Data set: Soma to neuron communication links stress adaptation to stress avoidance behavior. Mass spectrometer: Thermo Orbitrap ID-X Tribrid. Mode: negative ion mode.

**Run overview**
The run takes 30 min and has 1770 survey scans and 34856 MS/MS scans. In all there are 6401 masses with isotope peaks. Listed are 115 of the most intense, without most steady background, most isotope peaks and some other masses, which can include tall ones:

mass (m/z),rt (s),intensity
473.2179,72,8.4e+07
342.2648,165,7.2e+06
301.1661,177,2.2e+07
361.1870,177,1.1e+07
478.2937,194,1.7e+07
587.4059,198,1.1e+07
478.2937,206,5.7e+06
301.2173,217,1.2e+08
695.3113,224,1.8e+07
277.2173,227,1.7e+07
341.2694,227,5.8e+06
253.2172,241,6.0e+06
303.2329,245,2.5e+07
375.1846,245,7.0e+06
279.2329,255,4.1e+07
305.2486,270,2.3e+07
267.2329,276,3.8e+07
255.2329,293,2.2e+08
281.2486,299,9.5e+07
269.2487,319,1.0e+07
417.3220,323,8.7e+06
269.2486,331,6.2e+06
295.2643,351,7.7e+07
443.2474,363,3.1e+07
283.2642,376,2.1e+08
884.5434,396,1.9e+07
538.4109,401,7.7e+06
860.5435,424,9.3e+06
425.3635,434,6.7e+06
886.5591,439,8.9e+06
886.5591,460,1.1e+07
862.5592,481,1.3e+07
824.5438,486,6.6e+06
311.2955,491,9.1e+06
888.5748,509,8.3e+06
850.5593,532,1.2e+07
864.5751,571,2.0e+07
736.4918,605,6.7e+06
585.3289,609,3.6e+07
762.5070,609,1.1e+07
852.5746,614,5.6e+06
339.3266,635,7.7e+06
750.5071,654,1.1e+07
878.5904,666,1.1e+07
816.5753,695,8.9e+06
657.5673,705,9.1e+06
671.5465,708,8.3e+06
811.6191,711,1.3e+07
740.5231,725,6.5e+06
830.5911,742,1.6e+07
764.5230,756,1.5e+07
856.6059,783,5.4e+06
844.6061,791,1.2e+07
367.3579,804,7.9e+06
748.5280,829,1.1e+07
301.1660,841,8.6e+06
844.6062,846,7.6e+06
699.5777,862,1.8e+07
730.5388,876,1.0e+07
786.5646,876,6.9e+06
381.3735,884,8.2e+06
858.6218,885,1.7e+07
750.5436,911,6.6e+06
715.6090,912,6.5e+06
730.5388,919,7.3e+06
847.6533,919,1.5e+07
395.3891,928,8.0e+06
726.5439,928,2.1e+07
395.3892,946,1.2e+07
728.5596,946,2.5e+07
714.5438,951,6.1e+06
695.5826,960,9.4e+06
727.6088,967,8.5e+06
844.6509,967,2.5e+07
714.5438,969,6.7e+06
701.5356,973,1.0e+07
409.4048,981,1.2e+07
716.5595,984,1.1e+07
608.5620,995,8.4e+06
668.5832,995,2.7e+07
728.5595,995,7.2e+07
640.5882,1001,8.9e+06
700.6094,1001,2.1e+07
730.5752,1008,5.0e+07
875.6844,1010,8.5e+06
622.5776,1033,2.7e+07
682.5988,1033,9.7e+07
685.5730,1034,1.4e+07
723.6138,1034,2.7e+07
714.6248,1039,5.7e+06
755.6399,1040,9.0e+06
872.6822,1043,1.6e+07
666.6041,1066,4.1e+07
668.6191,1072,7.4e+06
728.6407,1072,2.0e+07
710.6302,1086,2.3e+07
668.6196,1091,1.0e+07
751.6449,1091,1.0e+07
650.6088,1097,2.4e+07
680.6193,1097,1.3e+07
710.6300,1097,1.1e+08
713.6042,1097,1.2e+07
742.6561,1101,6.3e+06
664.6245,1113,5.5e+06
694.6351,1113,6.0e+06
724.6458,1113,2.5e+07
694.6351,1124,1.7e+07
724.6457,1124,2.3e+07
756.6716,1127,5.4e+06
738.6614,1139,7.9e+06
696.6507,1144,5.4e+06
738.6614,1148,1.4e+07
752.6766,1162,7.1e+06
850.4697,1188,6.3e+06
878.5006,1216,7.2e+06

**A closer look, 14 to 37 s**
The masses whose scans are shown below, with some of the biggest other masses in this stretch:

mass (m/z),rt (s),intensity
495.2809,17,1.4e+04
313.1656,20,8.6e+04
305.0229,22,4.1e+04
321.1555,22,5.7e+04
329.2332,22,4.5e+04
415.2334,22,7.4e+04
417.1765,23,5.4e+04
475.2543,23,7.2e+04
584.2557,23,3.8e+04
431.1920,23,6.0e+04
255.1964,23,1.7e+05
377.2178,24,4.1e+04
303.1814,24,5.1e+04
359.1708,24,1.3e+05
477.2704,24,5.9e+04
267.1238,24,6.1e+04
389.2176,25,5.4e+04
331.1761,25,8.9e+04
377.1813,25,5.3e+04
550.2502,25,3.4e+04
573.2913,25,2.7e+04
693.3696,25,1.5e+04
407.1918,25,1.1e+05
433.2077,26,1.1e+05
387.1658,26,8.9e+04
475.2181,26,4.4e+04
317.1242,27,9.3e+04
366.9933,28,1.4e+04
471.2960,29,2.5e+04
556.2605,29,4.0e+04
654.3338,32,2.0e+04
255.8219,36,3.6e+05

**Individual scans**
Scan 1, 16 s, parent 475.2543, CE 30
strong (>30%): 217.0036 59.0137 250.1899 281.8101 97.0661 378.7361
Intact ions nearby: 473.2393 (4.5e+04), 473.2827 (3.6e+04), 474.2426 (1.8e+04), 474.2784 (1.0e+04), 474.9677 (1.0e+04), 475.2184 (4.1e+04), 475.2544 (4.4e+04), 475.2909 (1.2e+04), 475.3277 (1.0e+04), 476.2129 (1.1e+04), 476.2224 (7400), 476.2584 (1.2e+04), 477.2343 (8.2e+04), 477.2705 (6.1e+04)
Ion formula probably C23H39O10-. Another ion of the same compound would help confirm this. Much of the strong signal is not assigned to this ion. The spectrum may be mixed.

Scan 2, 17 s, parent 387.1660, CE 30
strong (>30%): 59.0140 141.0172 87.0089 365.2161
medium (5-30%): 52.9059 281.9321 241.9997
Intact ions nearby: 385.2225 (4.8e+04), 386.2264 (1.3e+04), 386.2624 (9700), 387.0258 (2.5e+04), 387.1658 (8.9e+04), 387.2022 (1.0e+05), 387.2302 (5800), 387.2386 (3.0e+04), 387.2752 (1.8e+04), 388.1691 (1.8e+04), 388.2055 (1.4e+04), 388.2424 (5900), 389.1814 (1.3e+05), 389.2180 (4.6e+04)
Composition C18H27O9-; not identified further. A better scan would help confirm this. The spectrum may be mixed.

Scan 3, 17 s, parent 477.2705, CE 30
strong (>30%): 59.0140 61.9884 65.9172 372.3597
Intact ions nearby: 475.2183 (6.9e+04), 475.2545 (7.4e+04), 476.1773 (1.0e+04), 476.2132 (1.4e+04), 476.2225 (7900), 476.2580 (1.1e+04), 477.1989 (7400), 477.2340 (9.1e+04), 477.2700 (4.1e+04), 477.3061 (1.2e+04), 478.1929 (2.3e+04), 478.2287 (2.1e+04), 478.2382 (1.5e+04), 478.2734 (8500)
Ion formula probably C23H41O10-. Another ion of the same compound would help confirm this. Much of the strong signal is not assigned to this ion. The spectrum may be mixed.

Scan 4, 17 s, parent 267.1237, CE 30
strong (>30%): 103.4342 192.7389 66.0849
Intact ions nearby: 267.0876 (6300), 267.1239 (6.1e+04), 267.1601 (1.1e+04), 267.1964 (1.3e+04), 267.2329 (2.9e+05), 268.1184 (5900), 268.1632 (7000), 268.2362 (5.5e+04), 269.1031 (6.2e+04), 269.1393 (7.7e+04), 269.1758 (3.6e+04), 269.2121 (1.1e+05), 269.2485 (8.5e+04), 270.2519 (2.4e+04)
Ion formula probably C14H19O5-. Another ion of the same compound would help confirm this. The spectrum may be mixed.

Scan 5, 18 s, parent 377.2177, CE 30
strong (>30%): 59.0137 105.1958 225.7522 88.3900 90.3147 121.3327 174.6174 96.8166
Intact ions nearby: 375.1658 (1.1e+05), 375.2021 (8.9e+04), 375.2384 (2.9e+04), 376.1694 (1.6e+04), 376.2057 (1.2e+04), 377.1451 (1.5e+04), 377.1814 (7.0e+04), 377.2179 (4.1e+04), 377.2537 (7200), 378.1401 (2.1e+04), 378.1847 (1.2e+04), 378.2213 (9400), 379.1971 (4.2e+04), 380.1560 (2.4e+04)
Ion formula probably C18H33O8-. A better scan would help confirm this. Much of the strong signal is not assigned to this ion. The spectrum may be mixed.

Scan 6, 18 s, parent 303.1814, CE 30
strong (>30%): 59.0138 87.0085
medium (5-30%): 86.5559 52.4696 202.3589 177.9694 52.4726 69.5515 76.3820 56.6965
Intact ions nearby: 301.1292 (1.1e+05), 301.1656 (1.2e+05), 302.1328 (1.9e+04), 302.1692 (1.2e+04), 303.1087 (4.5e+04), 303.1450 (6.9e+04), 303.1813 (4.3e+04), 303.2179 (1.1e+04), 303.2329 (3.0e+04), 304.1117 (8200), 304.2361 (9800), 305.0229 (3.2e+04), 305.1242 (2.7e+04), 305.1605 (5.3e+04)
Assigned ions: 87.0085 C3H3O3-, 59.0138 C2H3O2-. Ion formula probably C15H27O6-. Much of the strong signal is not assigned to this ion. The spectrum may be mixed.

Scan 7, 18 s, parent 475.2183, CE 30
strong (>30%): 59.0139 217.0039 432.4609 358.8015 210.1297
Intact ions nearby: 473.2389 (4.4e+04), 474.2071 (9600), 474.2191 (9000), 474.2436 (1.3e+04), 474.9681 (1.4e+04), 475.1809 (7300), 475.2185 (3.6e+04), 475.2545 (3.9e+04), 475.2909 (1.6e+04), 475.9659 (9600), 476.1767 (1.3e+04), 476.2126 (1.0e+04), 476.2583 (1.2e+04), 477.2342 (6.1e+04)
Ion formula probably C22H35O11-. Another ion of the same compound would help confirm this. Much of the strong signal is not assigned to this ion. The spectrum may be mixed.

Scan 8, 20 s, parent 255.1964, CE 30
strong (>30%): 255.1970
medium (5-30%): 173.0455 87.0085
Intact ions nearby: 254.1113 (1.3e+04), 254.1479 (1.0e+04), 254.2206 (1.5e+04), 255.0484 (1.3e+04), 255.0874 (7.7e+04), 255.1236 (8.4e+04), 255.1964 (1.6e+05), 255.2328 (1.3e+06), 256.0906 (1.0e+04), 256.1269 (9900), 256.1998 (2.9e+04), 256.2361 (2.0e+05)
Ion formula probably C15H27O3-. The spectrum may be mixed.

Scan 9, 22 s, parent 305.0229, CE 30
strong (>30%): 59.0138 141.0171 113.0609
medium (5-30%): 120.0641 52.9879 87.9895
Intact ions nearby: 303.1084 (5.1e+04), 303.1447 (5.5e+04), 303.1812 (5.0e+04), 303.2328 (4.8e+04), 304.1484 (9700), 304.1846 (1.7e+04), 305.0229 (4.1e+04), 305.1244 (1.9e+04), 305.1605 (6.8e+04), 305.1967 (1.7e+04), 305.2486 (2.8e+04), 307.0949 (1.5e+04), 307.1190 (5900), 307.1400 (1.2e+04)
Probably not a sample metabolite as such: salt cluster ion, C8H12O8Na3-. (p = 0.97) The spectrum may be mixed.

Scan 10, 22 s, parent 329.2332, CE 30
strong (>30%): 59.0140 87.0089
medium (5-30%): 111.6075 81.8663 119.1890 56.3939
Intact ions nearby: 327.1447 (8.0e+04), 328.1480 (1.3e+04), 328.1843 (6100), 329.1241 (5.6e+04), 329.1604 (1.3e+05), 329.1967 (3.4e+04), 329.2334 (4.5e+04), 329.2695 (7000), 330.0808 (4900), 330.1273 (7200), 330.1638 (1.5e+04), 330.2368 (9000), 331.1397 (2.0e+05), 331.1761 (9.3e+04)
Fragments: 87.0089 C3H3O3-, 59.0140 C2H3O2-. Ion formula probably C18H33O5-. (p = 0.71) The spectrum may be mixed.

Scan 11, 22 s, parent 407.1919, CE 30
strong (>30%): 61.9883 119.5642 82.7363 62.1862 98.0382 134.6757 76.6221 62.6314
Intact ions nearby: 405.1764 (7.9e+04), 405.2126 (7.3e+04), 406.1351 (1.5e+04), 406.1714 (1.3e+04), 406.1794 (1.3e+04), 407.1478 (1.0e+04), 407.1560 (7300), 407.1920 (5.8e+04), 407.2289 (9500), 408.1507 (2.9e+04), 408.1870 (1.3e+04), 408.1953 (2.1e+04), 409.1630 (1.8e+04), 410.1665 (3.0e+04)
Ion formula probably C18H31O10-. A better scan would help confirm this. Much of the strong signal is not assigned to this ion.

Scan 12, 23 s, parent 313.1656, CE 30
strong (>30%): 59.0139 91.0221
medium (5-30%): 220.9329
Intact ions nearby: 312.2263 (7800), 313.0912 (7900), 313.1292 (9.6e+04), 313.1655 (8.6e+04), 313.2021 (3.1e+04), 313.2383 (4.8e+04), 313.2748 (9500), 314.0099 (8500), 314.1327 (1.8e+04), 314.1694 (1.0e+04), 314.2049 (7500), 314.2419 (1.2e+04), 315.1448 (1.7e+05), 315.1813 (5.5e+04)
Ion formula probably C16H25O6-. (p = 0.51) The spectrum may be mixed.

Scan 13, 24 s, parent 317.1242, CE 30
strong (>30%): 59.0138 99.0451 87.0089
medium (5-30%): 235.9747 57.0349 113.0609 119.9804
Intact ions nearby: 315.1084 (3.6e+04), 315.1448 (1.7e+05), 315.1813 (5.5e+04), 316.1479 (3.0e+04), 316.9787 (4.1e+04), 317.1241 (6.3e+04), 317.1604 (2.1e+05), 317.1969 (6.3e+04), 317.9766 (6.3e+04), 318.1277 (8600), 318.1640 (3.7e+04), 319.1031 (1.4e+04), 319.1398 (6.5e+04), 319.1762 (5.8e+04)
Ion formula probably C14H21O8-. A better scan would help confirm this. (p = 0.82) The spectrum may be mixed.

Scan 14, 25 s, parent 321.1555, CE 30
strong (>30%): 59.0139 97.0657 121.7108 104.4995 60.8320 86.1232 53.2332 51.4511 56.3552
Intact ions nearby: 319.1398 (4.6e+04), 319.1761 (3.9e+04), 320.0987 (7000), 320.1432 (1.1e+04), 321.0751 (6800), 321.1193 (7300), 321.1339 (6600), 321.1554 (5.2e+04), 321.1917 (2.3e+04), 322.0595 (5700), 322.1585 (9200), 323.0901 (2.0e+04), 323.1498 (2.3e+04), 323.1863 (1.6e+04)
Fragment formulas: 97.0657 C6H9O-, 59.0139 C2H3O2-. Ion formula probably C14H25O8-. Much of the strong signal is not assigned to this ion.

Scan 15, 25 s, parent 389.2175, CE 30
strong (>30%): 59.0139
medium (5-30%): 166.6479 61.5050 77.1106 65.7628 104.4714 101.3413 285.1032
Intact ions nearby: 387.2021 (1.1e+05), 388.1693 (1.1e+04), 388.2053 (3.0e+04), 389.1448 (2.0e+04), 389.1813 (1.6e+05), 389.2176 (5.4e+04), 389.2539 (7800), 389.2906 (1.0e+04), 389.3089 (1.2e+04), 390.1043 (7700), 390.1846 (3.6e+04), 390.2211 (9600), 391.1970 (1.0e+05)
Composition C19H33O8-; not identified further. (p = 0.92) The spectrum may be mixed.

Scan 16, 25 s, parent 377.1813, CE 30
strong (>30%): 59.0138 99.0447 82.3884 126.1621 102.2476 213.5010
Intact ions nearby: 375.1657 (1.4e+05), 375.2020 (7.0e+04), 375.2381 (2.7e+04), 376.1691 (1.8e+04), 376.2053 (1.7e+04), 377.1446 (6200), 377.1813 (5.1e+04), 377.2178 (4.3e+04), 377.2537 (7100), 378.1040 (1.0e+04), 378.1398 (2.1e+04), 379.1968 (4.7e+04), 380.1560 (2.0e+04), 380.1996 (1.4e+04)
Assigned ions: 99.0447 C5H7O2-, 59.0138 C2H3O2-. Ion formula probably C17H29O9-. Much of the strong signal is not assigned to this ion. The spectrum may be mixed.

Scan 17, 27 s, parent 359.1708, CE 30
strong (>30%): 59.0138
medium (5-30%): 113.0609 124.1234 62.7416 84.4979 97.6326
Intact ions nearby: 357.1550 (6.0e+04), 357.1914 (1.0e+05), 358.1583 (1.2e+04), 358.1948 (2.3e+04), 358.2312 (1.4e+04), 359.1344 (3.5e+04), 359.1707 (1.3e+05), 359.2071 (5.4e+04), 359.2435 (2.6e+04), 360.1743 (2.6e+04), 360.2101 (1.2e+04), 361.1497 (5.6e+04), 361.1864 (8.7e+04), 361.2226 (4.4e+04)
Assigned product ions: 113.0609 C6H9O2-, 59.0138 C2H3O2-. Composition C17H27O8-; not identified further. (p = 0.91)

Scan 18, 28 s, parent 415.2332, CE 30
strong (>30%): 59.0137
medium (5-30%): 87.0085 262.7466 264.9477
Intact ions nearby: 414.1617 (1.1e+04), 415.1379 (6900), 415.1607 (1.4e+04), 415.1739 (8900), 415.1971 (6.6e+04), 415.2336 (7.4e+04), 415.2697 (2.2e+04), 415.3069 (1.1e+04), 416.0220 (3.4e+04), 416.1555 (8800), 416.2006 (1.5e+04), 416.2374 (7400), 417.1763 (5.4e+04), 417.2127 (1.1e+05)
Assigned ions: 87.0085 C3H3O3-, 59.0137 C2H3O2-. Ion formula probably C21H35O8-. (p = 0.88) The spectrum may be mixed.

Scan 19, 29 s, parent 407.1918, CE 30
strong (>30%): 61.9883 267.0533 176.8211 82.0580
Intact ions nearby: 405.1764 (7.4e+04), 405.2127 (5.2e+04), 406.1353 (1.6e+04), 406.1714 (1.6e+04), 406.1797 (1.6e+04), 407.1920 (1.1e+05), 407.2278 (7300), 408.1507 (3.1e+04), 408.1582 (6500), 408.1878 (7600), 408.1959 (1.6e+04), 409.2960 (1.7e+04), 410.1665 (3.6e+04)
Ion formula probably C18H31O10-. A better scan would help confirm this. Much of the strong signal is not assigned to this ion.

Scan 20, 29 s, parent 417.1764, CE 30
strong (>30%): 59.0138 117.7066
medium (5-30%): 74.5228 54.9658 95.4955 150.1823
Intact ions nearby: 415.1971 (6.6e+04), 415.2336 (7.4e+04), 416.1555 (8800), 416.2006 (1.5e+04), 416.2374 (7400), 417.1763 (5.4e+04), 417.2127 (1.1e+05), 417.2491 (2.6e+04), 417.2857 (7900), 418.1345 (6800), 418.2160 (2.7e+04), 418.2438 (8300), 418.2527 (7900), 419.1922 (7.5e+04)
Ion formula probably C19H29O10-. Much of the strong signal is not assigned to this ion. The spectrum may be mixed.

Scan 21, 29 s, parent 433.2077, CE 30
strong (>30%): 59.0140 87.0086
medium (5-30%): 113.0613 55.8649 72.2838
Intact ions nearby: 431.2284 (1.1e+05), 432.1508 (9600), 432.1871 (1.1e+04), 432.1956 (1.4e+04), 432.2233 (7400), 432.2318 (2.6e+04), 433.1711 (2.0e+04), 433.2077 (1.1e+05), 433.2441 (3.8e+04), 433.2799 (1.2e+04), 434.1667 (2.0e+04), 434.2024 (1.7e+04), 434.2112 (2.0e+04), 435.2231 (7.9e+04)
Peaks explained: 113.0613 C6H9O2-, 87.0086 C3H3O3-, 59.0140 C2H3O2-. Ion formula probably C20H33O10-. (p = 0.72)

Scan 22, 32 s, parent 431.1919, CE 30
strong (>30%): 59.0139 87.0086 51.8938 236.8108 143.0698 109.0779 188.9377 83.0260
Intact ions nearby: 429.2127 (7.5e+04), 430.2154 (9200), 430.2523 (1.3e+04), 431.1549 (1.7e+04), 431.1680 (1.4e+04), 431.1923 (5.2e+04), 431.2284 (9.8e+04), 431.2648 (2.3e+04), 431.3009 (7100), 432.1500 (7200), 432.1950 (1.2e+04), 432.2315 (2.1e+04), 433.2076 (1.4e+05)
Ion formula probably C20H31O10-. A better scan would help confirm this. Much of the strong signal is not assigned to this ion. The spectrum may be mixed.

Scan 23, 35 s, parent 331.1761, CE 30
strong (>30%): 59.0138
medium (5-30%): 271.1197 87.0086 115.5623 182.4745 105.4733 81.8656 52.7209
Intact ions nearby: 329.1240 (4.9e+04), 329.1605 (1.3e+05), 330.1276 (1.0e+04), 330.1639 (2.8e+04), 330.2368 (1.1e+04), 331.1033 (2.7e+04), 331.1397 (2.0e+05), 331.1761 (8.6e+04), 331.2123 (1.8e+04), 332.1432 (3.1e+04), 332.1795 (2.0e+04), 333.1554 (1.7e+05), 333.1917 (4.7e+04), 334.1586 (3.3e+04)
Assigned product ions: 271.1197 C13H19O6-, 87.0086 C3H3O3-, 59.0138 C2H3O2-. Composition C16H27O7-; not identified further. (p = 0.98) The spectrum may be mixed.

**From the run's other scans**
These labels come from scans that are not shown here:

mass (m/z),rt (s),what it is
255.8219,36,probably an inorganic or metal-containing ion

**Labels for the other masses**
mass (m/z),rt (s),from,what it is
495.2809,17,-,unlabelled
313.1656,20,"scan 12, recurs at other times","tentatively C16H25O6- (the spectrum may be mixed) (perhaps background, or a peak's tail)"
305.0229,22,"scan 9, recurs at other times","probably a salt cluster ion (perhaps background, or a peak's tail)"
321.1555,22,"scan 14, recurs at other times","tentatively C14H25O8- (the spectrum may be mixed) (perhaps background, or a peak's tail)"
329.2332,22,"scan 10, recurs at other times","tentatively C18H33O5- (the spectrum may be mixed) (perhaps background, or a peak's tail)"
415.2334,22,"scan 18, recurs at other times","tentatively C21H35O8- (the spectrum may be mixed) (perhaps background, or a peak's tail)"
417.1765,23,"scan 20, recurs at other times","tentatively C19H29O10- (the spectrum may be mixed) (perhaps background, or a peak's tail)"
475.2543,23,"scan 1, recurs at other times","tentatively C23H39O10- (the spectrum may be mixed) (perhaps background, or a peak's tail)"
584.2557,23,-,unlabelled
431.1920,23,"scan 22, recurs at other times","tentatively C20H31O10- (the spectrum may be mixed) (perhaps background, or a peak's tail)"
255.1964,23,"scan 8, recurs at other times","tentatively C15H27O3- (the spectrum may be mixed) (perhaps background, or a peak's tail)"
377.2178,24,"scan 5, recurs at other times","tentatively C18H33O8- (the spectrum may be mixed) (perhaps background, or a peak's tail)"
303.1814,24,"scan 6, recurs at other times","tentatively C15H27O6- (the spectrum may be mixed) (perhaps background, or a peak's tail)"
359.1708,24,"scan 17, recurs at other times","C17H27O8- (perhaps background, or a peak's tail)"
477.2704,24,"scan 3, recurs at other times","tentatively C23H41O10- (the spectrum may be mixed) (perhaps background, or a peak's tail)"
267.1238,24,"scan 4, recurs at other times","tentatively C14H19O5- (the spectrum may be mixed) (perhaps background, or a peak's tail)"
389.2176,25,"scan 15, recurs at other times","C19H33O8- (the spectrum may be mixed) (perhaps background, or a peak's tail)"
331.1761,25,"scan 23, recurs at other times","C16H27O7- (the spectrum may be mixed) (perhaps background, or a peak's tail)"
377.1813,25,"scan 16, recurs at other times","tentatively C17H29O9- (the spectrum may be mixed) (perhaps background, or a peak's tail)"
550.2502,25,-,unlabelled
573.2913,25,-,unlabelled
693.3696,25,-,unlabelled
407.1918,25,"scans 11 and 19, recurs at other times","tentatively C18H31O10- (the spectrum may be mixed) (perhaps background, or a peak's tail)"
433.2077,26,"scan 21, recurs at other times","tentatively C20H33O10- (perhaps background, or a peak's tail)"
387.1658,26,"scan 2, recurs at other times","probably C18H27O9- (the spectrum may be mixed) (perhaps background, or a peak's tail)"
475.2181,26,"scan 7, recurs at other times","tentatively C22H35O11- (the spectrum may be mixed) (perhaps background, or a peak's tail)"
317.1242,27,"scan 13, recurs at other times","tentatively C14H21O8- (the spectrum may be mixed) (perhaps background, or a peak's tail)"
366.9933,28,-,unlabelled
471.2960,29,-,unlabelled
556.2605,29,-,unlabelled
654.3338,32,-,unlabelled